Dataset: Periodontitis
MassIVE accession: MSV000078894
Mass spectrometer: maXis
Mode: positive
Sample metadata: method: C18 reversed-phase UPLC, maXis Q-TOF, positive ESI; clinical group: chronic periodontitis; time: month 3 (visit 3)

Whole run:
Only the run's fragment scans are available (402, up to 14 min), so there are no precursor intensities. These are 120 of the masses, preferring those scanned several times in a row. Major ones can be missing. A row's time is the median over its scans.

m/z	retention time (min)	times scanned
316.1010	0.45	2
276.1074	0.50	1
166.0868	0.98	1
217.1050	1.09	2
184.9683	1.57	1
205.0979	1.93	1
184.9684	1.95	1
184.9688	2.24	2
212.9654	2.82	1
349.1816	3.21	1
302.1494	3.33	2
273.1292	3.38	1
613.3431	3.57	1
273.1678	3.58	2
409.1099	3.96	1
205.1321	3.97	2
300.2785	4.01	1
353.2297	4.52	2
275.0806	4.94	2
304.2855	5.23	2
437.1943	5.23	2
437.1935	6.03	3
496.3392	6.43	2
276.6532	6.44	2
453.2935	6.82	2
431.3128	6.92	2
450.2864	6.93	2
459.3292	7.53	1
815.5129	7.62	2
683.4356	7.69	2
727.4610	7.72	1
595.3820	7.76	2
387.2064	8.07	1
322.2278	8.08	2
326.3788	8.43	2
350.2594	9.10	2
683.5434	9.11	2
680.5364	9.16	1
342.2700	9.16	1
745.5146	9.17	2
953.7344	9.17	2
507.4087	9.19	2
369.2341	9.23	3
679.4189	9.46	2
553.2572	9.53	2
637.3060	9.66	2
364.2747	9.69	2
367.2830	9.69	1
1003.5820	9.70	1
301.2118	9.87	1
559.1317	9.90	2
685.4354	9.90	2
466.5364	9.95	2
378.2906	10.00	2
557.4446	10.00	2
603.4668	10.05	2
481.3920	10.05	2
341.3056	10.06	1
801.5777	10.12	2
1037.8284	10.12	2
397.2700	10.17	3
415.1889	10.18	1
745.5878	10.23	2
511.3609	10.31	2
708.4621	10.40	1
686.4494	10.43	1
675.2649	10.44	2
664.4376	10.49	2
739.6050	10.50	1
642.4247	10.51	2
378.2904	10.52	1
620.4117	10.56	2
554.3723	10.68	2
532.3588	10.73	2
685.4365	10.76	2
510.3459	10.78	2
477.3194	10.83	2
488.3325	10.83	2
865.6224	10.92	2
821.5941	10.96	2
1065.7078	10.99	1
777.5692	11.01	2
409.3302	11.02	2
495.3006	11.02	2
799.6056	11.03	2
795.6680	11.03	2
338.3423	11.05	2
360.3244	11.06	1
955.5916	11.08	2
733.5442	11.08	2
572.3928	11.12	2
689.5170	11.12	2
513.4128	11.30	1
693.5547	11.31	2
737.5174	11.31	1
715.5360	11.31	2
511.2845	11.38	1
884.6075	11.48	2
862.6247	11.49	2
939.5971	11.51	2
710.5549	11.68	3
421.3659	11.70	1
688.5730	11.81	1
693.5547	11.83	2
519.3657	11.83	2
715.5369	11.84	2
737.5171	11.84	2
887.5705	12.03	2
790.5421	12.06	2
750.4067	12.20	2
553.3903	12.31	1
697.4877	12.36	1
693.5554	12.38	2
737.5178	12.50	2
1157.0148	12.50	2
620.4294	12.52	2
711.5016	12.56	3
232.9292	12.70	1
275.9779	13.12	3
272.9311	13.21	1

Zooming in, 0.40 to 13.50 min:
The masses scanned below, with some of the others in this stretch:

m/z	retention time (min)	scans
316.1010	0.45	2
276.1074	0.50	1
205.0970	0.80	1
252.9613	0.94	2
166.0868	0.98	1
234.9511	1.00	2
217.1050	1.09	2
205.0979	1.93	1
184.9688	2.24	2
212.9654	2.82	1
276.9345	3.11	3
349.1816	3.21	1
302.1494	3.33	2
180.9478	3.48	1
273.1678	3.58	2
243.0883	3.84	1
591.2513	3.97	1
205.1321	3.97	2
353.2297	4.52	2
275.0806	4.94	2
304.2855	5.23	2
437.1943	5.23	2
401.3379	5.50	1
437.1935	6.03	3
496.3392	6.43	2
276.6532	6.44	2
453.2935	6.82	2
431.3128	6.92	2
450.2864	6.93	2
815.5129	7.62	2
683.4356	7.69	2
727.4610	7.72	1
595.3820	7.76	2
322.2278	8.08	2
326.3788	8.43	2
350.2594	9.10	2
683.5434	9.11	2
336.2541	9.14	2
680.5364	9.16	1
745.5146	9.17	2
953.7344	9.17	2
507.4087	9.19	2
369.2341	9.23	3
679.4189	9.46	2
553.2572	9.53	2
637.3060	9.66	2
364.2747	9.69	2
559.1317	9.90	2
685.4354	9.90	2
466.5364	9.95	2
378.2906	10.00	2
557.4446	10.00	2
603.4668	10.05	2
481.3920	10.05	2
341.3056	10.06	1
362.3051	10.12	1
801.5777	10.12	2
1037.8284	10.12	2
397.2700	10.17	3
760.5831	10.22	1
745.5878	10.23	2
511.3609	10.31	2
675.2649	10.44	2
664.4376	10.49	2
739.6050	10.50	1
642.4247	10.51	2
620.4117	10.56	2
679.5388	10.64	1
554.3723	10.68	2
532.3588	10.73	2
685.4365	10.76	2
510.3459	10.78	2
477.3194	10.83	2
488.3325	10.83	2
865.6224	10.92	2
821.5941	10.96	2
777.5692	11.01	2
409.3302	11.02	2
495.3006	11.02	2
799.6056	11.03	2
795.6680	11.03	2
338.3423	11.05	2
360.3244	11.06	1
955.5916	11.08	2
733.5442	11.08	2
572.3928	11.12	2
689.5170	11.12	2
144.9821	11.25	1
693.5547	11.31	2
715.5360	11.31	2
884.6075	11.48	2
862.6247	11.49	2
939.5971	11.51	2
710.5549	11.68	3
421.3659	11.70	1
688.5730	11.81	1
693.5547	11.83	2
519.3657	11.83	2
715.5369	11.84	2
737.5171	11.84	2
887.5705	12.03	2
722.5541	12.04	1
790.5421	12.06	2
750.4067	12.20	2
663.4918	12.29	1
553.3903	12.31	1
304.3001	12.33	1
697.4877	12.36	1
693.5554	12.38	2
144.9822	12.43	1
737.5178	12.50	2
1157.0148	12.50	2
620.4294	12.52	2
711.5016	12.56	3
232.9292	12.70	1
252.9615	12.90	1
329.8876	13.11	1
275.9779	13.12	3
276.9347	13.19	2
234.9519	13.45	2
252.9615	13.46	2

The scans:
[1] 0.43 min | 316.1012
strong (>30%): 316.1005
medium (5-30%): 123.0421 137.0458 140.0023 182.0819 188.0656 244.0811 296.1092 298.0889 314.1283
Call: Mass differences fit H2O to 298.0889. Ranked ion formulas (unconfirmed): C11H19NNaO8+, score 0.63. The first would be C11H19NO8 as [M+Na]+. Under C11H19NNaO8+: assigned ions: 298.0889 C11H17NNaO7+, 182.0819 C9H12NO3+, 137.0458 C4H9O5+, 123.0421 C5H8NaO2+.

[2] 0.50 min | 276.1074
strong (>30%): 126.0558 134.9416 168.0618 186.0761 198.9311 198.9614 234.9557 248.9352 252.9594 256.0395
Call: Unassigned.

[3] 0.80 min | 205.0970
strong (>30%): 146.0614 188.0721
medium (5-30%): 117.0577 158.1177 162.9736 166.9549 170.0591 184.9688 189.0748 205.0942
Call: Ion C11H13N2O2+, likely [M+H]+ of C11H12N2O2; structure open. Class: Carboxylic acids and derivatives.
Ranked candidates for C11H12N2O2 [M+H]+:
  Tryptophan, NC(Cc1c[nH]c2ccccc12)C(=O)O (26%)
  2-(1H-indol-3-ylmethylamino)acetic acid, O=C(O)CNCc1c[nH]c2ccccc12 (5%)
  other (69%)
Peak assignments:
  146.0614 = C9H8NO+ (C2H5NO lost)
  170.0591 = C11H8NO+ (H2O + NH3 lost)
  188.0721 = C11H10NO2+ (NH3 lost)

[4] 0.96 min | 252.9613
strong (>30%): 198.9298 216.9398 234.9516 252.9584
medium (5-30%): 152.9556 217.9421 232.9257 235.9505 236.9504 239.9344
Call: Reads as inorganic or metal-containing ion.

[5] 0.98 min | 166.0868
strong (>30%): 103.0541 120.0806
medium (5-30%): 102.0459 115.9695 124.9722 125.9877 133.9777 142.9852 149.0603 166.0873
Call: [M+H]+ of C9H11NO2, probably Phenylalanine, NC(Cc1ccccc1)C(=O)O. Class: Carboxylic acids and derivatives.
Ranked candidates for C9H11NO2 [M+H]+:
  Phenylalanine, NC(Cc1ccccc1)C(=O)O (84%)
  other (16%)
Peak assignments:
  103.0541 = C8H7+ (CH5NO2 lost)
  120.0806 = C8H10N+ phenylalanine immonium
  149.0603 = C9H9O2+ (NH3 lost)
  166.0873 = C9H12NO2+ precursor

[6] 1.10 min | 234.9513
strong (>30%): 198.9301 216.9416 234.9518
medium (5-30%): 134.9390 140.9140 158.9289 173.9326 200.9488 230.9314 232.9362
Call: Mass differences fit H2O to 216.9416, 2 H2O to 198.9301.

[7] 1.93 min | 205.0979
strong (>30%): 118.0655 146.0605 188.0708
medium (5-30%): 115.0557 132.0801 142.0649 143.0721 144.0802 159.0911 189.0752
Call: Composition C11H13N2O2+; not identified further. A better scan would help confirm this.
Ranked candidates for C11H12N2O2 [M+H]+:
  Tryptophan, NC(Cc1c[nH]c2ccccc12)C(=O)O (31%)
  2-(1H-indol-3-ylmethylamino)acetic acid, O=C(O)CNCc1c[nH]c2ccccc12 (3%)
  other (66%)
Peak assignments:
  115.0557 = C9H7+ (C2H6N2O2 lost)
  118.0655 = C8H8N+ (C3H5NO2 lost)
  132.0801 = C9H10N+ (C2H3NO2 lost)
  142.0649 = C10H8N+ (CH5NO2 lost)
  144.0802 = C10H10N+ (CH3NO2 lost)
  146.0605 = C9H8NO+ (C2H5NO lost)
  159.0911 = C10H11N2+ (CH2O2 lost)
  188.0708 = C11H10NO2+ (NH3 lost)

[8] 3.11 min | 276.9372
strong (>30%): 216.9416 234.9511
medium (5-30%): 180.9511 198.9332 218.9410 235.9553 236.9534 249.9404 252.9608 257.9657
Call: Reads as inorganic or metal-containing ion. A better scan would help confirm this.

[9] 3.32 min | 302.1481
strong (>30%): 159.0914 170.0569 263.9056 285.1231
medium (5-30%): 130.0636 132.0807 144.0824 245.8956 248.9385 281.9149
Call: Likely trp-pro, NC(Cc1c[nH]c2ccccc12)C(=O)N1CCCC1C(=O)O or a close isomer (C16H19N3O3, [M+H]+). Class: Carboxylic acids and derivatives.
Ranked candidates for C16H19N3O3 [M+H]+:
  trp-pro, NC(Cc1c[nH]c2ccccc12)C(=O)N1CCCC1C(=O)O (43%)
  other (57%)
Peak assignments:
  132.0807 = C9H10N+
  144.0824 = C10H10N+
  159.0914 = C10H11N2+
  170.0569 = C6H8N3O3+
  285.1231 = C16H17N2O3+ (NH3 lost)

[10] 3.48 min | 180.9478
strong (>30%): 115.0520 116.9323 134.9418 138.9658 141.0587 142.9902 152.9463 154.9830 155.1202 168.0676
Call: Mass differences fit CH2O2 to 134.9418, CH2O2 + H2O to 116.9323.

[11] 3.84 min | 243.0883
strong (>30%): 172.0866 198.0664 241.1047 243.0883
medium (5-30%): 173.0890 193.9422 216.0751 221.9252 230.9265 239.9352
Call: Composition C12H11N4O2+; not identified further.

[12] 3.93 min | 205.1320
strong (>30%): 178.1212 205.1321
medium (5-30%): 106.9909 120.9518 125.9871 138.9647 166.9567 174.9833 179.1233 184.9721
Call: Best ion formula, uncertain: C10H18N2NaO+. The call may need more than this one scan.

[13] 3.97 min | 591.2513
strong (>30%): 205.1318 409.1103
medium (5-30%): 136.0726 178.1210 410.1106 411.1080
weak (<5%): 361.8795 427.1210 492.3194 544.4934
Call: Ranked ion formulas (unconfirmed): C33H36FN2O7+, score 0.85; C28H39N4O8S+, score 0.14. The first would be C33H35FN2O7 as [M+H]+.

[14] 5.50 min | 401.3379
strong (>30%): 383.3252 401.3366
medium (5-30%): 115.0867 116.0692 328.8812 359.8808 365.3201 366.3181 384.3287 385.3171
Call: Ion C22H45N2O4+, likely [M+H]+ of C22H44N2O4; structure open.
Ranked candidates for C22H44N2O4 [M+H]+:
  CCCCCCCCCCCCCCC(O)CC(=O)NCCCC(N)C(=O)O (in silico) (11%)
  CCCCCCCCCCCCCC(O)CC(=O)NCCCCC(N)C(=O)O (in silico) (8%)
  other (81%)
Peak assignments:
  115.0867 = C5H11N2O+
  116.0692 = C5H10NO2+
  365.3201 = C22H41N2O2+ (2 H2O lost)
  383.3252 = C22H43N2O3+ (H2O lost)
  401.3366 = C22H45N2O4+ precursor

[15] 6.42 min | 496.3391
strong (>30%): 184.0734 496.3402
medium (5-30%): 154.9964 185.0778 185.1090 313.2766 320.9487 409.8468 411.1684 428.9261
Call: Composition C24H51NO7P+; not identified further. Class: Glycerophospholipids.
Peak assignments:
  184.0734 = C5H15NO4P+
  496.3402 = C24H51NO7P+ precursor

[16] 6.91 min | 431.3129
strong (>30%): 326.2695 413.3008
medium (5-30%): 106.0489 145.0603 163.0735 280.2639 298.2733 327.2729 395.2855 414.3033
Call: Ion C22H43N2O6+, likely [M+H]+ of C22H42N2O6; structure open. Class: Carboxylic acids and derivatives.
Ranked candidates for C22H42N2O6 [M+H]+:
  N-3-hydroxy-13-methyl-hexadecanoyl glycyl-serine, CC(C)CCCCCCCCCCCC(O)CC(=O)NCC(=O)NC(CO)C(=O)O (46%)
  CCCCCCCCCCCCCCC(O)CC(=O)NCC(=O)NC(CO)C(=O)O (in silico) (4%)
  other (50%)
Peak assignments:
  106.0489 = C3H8NO3+
  145.0603 = C5H9N2O3+
  280.2639 = C18H34NO+
  298.2733 = C18H36NO2+
  326.2695 = C19H36NO3+
  413.3008 = C22H41N2O5+ (H2O lost)

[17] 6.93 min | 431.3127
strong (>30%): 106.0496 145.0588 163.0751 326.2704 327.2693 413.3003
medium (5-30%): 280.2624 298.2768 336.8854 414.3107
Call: Ion C22H43N2O6+, likely [M+H]+ of C22H42N2O6; structure open. Class: Carboxylic acids and derivatives.
Ranked candidates for C22H42N2O6 [M+H]+:
  N-3-hydroxy-13-methyl-hexadecanoyl glycyl-serine, CC(C)CCCCCCCCCCCC(O)CC(=O)NCC(=O)NC(CO)C(=O)O (46%)
  CCCCCCCCCCCCCCC(O)CC(=O)NCC(=O)NC(CO)C(=O)O (in silico) (4%)
  other (50%)
Peak assignments:
  106.0496 = C3H8NO3+
  163.0751 = C10H11O2+
  280.2624 = C18H34NO+
  298.2768 = C18H36NO2+
  326.2704 = C19H36NO3+
  413.3003 = C22H41N2O5+ (H2O lost)

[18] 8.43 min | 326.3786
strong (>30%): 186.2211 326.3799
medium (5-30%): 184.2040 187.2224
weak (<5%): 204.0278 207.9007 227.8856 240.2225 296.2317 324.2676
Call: Didecyl-dimethylammonium, CCCCCCCCCC[N+](C)(C)CCCCCCCCCC or a close isomer (C22H48N, [M]+). Class: Organonitrogen compounds.
Ranked candidates for C22H48N [M]+:
  Didecyl-dimethylammonium, CCCCCCCCCC[N+](C)(C)CCCCCCCCCC (39%)
  other (61%)
Peak assignments:
  186.2211 = C12H28N+
  326.3799 = C22H48N+ precursor

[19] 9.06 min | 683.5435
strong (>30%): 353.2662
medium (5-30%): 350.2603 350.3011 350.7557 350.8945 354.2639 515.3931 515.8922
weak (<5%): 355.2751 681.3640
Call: Composition C38H76NaO8+; not identified further.

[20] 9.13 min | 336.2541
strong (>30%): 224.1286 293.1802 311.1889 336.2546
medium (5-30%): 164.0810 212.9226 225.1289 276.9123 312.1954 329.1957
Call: Best ion formula, uncertain: C20H34NO3+.

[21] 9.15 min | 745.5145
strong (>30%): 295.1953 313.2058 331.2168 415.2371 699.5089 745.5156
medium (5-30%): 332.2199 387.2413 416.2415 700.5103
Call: Mass differences fit CH2O2 to 699.5089. Ranked ion formulas (unconfirmed): C46H69N2O6+, score 0.14.

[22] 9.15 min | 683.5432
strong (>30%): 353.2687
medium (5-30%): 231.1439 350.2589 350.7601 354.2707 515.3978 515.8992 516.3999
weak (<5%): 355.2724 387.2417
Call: Composition C38H76NaO8+; not identified further.

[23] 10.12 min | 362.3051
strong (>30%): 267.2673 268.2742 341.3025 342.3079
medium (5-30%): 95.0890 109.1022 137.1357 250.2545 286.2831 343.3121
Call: Best ion formula, uncertain: C23H40NO2+. Some main peaks are unassigned, so the spectrum may be mixed.

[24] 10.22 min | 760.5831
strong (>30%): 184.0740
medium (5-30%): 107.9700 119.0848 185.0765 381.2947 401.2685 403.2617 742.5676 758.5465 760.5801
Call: [M+H]+ of PC 34:1, C42H82NO8P (rule-based lipid annotation). Sum composition; the individual chains are not resolved.
Peak assignments:
  119.0848 = C9H11+
  742.5676 = C42H81NO7P+ (H2O lost)
  760.5801 = C42H83NO8P+ precursor

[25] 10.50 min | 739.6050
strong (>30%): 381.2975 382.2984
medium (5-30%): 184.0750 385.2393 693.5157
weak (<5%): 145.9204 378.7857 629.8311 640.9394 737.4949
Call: Composition C42H84NaO8+; not identified further. A better scan would help confirm this.

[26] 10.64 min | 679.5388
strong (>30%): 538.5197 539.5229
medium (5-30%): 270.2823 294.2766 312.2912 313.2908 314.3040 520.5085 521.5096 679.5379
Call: Ion C36H76N2O7P+, likely [M+H]+ of C36H75N2O7P; structure open. Class: Organic phosphoric acids and derivatives.
Peak assignments:
  270.2823 = C17H36NO+
  294.2766 = C19H36NO+
  312.2912 = C19H38NO2+
  313.2908 = C23H37+
  314.3040 = C19H40NO2+
  520.5085 = C34H66NO2+
  538.5197 = C34H68NO3+
  679.5379 = C36H76N2O7P+ precursor

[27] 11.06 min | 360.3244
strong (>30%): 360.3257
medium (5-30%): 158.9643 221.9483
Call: Composition C22H43NNaO+; not identified further. This ion alone may not settle the call.

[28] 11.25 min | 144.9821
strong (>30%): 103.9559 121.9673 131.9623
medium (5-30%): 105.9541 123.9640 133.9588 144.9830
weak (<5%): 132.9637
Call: Reads as inorganic or metal-containing ion.

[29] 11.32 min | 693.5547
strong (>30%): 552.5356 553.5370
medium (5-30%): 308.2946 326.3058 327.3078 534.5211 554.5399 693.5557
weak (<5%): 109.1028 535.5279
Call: Likely the lipid PE-Cer 35:0;O3 (C37H77N2O7P, [M+H]+).
Peak assignments:
  109.1028 = C8H13+
  308.2946 = C20H38NO+
  326.3058 = C20H40NO2+
  552.5356 = C35H70NO3+
  693.5557 = C37H78N2O7P+ precursor

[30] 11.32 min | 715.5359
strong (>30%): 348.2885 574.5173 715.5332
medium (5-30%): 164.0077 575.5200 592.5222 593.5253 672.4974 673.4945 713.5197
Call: Comes out with scan 29, and together they fit one molecule, C37H77N2O7P, as [M+H]+ there and [M+Na]+ here. So this ion is probably C37H77N2NaO7P+.
Peak assignments:
  164.0077 = C2H8NNaO4P+
  574.5173 = C35H69NNaO3+
  672.4974 = C35H72NNaO7P+ (C2H5N lost)
  673.4945 = C34H71N2NaO7P+ (C3H6 lost)
  715.5332 = C37H77N2NaO7P+ precursor

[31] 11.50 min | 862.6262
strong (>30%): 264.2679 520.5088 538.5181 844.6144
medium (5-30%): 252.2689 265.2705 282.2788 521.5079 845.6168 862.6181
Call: C46H87NO13, [M+H]+: Hex2Cer 18:1;O2/16:0 or an isomer (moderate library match). Belongs to dihexosylceramide.
Peak assignments:
  252.2689 = C17H34N+
  264.2679 = C18H34N+
  282.2788 = C18H36NO+
  520.5088 = C34H66NO2+
  538.5181 = C34H68NO3+
  844.6144 = C46H86NO12+ (H2O lost)
  862.6181 = C46H88NO13+ precursor

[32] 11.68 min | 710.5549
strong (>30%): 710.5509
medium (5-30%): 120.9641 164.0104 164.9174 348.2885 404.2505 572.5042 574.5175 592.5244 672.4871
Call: Likely the lipid HexCer 33:0;O2 (C39H77NO8, [M+Na]+). This ion alone may not settle the call.

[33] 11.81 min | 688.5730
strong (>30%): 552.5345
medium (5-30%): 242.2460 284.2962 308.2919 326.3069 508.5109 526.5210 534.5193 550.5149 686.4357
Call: Likely the lipid HexCer 33:0;O2 (C39H77NO8, [M+H]+).
Peak assignments:
  242.2460 = C15H32NO+
  284.2962 = C18H38NO+
  308.2919 = C20H38NO+
  326.3069 = C20H40NO2+
  508.5109 = C33H66NO2+
  526.5210 = C33H68NO3+
  534.5193 = C35H68NO2+
  550.5149 = C35H68NO3+
  552.5345 = C35H70NO3+

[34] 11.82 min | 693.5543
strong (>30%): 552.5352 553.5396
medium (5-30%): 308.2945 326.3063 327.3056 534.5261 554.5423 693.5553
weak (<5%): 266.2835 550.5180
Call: Likely the lipid PE-Cer 35:0;O3 (C37H77N2O7P, [M+H]+).
Peak assignments:
  266.2835 = C18H36N+
  308.2945 = C20H38NO+
  326.3063 = C20H40NO2+
  327.3056 = C24H39+
  534.5261 = C35H68NO2+
  552.5352 = C35H70NO3+
  693.5553 = C37H78N2O7P+ precursor

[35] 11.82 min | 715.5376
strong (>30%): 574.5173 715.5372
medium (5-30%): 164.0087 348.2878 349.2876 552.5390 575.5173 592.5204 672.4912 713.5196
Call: Elutes with scan 34, and the two masses fit one molecule, C37H77N2O7P, as [M+H]+ there and [M+Na]+ here. So this ion is probably C37H77N2NaO7P+.
Peak assignments:
  164.0087 = C2H8NNaO4P+
  552.5390 = C35H70NO3+
  574.5173 = C35H69NNaO3+
  672.4912 = C35H72NNaO7P+ (C2H5N lost)
  715.5372 = C37H77N2NaO7P+ precursor

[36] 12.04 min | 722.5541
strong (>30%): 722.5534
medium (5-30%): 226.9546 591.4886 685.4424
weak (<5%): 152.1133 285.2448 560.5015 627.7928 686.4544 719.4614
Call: Composition C40H77NNaO8+; not identified further. This ion alone may not settle the call.

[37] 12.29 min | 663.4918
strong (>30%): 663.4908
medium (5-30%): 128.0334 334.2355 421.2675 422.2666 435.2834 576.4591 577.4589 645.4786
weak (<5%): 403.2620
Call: Tentatively Topostin D (D640), CCCCCCCCCCCCCC(CC(=O)NCC(=O)NC(CO)C(=O)O)OC(=O)CCCCCCCCCCCC(C)C or a related isomer (C36H68N2O7, [M+Na]+). Class: Carboxylic acids and derivatives.
Peak assignments:
  403.2620 = C21H36N2NaO4+
  421.2675 = C21H38N2NaO5+
  435.2834 = C22H40N2NaO5+
  645.4786 = C36H66N2NaO6+ (H2O lost)
  663.4908 = C36H68N2NaO7+ precursor

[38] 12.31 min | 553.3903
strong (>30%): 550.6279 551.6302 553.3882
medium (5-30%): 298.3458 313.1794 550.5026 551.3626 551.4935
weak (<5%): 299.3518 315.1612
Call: Best ion formula, uncertain: C30H58NaO5S+. A better scan would help confirm this. Some main peaks are unassigned, so the spectrum may be mixed.

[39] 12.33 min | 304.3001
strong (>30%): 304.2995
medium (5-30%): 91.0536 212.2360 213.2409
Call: Benzododecinium, CCCCCCCCCCCC[N+](C)(C)Cc1ccccc1 or a close isomer (C21H38N, [M]+). Class: Benzene and substituted derivatives.
Peak assignments:
  91.0536 = C7H7+
  212.2360 = C14H30N+ (C7H8 lost)
  304.2995 = C21H38N+ precursor

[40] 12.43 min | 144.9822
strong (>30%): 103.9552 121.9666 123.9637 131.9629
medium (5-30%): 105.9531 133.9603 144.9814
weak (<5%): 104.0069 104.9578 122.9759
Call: Reads as inorganic or metal-containing ion.

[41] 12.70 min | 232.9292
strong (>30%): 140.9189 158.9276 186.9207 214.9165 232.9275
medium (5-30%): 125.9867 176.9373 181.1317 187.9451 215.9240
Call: Reads as inorganic or metal-containing ion. A better scan would help confirm this.

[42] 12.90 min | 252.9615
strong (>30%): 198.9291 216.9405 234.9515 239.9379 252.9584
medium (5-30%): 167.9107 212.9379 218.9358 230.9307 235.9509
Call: Mass differences fit H2O to 234.9515, 2 H2O to 216.9405, 3 H2O to 198.9291.

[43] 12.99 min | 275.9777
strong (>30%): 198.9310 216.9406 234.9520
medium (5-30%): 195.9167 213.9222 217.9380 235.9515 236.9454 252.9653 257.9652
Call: Reads as inorganic or metal-containing ion.

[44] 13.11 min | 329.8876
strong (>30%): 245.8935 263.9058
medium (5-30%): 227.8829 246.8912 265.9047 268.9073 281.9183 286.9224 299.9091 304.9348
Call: Reads as inorganic or metal-containing ion. A better scan would help confirm this.

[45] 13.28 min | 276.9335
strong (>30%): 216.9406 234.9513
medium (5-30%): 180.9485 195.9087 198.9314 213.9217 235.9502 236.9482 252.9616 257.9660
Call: Reads as inorganic or metal-containing ion.

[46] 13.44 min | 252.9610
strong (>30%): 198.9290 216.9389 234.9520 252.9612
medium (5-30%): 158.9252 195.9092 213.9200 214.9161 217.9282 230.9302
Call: Reads as inorganic or metal-containing ion. A better scan would help confirm this.

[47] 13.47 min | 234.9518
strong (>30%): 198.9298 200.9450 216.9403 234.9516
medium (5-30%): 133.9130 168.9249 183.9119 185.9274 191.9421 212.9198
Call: Mass differences fit H2O to 216.9403, 2 H2O to 198.9298.

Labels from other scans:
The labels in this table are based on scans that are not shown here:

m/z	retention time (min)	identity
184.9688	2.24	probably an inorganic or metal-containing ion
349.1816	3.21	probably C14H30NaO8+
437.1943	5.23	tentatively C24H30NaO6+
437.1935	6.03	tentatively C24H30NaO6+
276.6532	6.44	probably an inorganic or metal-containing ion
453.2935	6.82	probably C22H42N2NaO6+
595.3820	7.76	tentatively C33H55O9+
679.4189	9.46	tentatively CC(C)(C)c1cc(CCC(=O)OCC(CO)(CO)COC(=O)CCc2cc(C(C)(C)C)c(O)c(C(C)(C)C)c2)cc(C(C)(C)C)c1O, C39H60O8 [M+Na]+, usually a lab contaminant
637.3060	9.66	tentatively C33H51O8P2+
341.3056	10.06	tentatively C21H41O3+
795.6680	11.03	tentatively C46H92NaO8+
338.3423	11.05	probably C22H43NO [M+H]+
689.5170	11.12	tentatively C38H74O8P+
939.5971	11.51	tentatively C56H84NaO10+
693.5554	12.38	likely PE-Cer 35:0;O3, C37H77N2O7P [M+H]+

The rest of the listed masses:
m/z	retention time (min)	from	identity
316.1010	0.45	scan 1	unlabelled
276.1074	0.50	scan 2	unlabelled
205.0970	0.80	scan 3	probably C11H12N2O2 [M+H]+
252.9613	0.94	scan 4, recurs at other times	probably an inorganic or metal-containing ion (perhaps background, or a peak's tail)
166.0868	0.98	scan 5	likely Phenylalanine, C9H11NO2 [M+H]+
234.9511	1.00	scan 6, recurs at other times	unlabelled (perhaps background, or a peak's tail)
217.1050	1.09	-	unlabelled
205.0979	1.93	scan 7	probably C11H13N2O2+
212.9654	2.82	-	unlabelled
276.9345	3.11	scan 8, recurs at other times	probably an inorganic or metal-containing ion (perhaps background, or a peak's tail)
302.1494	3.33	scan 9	likely trp-pro or an isomer, C16H19N3O3 [M+H]+
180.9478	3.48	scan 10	unlabelled
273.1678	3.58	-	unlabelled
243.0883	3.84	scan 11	probably C12H11N4O2+
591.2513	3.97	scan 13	unlabelled
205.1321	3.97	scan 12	tentatively C10H18N2NaO+
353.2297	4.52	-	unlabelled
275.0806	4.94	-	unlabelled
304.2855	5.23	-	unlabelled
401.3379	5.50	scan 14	probably C22H44N2O4 [M+H]+
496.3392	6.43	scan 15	C24H51NO7P+
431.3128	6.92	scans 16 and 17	probably C22H42N2O6 [M+H]+
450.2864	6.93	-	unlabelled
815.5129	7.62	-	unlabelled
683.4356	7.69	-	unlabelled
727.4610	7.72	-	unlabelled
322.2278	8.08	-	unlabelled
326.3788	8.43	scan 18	Didecyl-dimethylammonium or an isomer, C22H48N [M]+, usually a lab contaminant
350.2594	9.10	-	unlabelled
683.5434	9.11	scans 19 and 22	C38H76NaO8+
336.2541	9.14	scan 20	tentatively C20H34NO3+
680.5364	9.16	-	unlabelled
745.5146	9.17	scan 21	unlabelled
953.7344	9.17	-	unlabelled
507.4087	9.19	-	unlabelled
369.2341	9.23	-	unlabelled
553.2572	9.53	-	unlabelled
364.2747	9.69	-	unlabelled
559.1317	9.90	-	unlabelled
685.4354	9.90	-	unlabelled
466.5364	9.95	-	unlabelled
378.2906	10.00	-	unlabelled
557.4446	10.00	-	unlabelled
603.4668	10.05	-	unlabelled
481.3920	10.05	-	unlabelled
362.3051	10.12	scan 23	tentatively C23H40NO2+ (the spectrum may be mixed)
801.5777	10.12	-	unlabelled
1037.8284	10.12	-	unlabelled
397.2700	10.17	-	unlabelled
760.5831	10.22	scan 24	PC 34:1, C42H82NO8P [M+H]+
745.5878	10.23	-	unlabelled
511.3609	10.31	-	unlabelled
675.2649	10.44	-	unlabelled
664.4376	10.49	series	probably an ethoxylated polymer, one of a series 44.026 Da apart in neutral mass
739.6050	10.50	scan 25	probably C42H84NaO8+
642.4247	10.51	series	probably an ethoxylated polymer, one of a series 44.026 Da apart in neutral mass
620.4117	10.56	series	probably an ethoxylated polymer, one of a series 44.026 Da apart in neutral mass
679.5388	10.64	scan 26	probably C36H75N2O7P [M+H]+
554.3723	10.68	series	probably an ethoxylated polymer, one of a series 44.026 Da apart in neutral mass
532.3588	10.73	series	probably an ethoxylated polymer, one of a series 44.026 Da apart in neutral mass
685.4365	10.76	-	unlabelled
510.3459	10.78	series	probably an ethoxylated polymer, one of a series 44.026 Da apart in neutral mass
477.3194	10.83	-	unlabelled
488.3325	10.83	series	probably an ethoxylated polymer, one of a series 44.026 Da apart in neutral mass
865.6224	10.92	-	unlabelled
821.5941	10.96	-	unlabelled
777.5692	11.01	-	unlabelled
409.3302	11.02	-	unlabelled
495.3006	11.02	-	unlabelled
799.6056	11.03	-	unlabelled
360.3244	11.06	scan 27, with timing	probably [M+Na]+ of the molecule that gives 338.3423 (C22H43NO)
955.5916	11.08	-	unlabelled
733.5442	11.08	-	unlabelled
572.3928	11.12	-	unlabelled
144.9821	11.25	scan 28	probably an inorganic or metal-containing ion
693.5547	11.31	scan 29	likely PE-Cer 35:0;O3, C37H77N2O7P [M+H]+
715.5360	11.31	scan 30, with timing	probably [M+Na]+ of the molecule that gives 693.5547 (likely PE-Cer 35:0;O3)
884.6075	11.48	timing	probably [M+Na]+ of the molecule that gives 862.6247 (tentatively Hex2Cer 18:1;O2/16:0 or an isomer)
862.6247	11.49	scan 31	tentatively Hex2Cer 18:1;O2/16:0 or an isomer, C46H87NO13 [M+H]+
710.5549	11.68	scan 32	likely HexCer 33:0;O2, C39H77NO8 [M+Na]+
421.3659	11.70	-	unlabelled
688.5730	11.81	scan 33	likely HexCer 33:0;O2, C39H77NO8 [M+H]+
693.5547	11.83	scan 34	likely PE-Cer 35:0;O3, C37H77N2O7P [M+H]+
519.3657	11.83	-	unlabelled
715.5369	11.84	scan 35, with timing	probably [M+Na]+ of the molecule that gives 693.5547 (likely PE-Cer 35:0;O3)
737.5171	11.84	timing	probably [M+2Na-H]+ of the molecule that gives 693.5547 (likely PE-Cer 35:0;O3)
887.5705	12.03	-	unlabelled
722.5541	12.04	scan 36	probably C40H77NNaO8+
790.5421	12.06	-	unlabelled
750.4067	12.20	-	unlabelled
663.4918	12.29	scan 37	tentatively Topostin D (D640) or an isomer, C36H68N2O7 [M+Na]+
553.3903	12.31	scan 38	tentatively C30H58NaO5S+ (the spectrum may be mixed)
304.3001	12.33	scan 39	Benzododecinium or an isomer, C21H38N [M]+, usually a lab contaminant
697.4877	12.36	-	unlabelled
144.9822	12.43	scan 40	probably an inorganic or metal-containing ion
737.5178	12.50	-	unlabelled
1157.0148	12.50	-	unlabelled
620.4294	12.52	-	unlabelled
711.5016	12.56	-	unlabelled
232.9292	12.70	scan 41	probably an inorganic or metal-containing ion
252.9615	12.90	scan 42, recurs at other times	unlabelled (perhaps background, or a peak's tail)
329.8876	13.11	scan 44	probably an inorganic or metal-containing ion
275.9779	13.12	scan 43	probably an inorganic or metal-containing ion
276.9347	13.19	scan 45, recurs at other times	probably an inorganic or metal-containing ion (perhaps background, or a peak's tail)
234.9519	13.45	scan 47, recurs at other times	unlabelled (perhaps background, or a peak's tail)
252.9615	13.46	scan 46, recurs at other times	probably an inorganic or metal-containing ion (perhaps background, or a peak's tail)

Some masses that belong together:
- At 11.05 min, 2 masses probably come from one molecule, C22H43NO: 338.3423 [M+H]+ and 360.3244 [M+Na]+.
- At 11.31 min, 2 masses probably come from one molecule, likely PE-Cer 35:0;O3 (C37H77N2O7P): 693.5547 [M+H]+ and 715.5360 [M+Na]+.
- At 11.49 min, 2 masses probably come from one molecule, tentatively Hex2Cer 18:1;O2/16:0 or an isomer (C46H87NO13): 862.6247 [M+H]+ and 884.6075 [M+Na]+.
- At 11.83 min, 3 masses probably come from one molecule, likely PE-Cer 35:0;O3 (C37H77N2O7P): 693.5547 [M+H]+, 715.5369 [M+Na]+ and 737.5171 [M+2Na-H]+.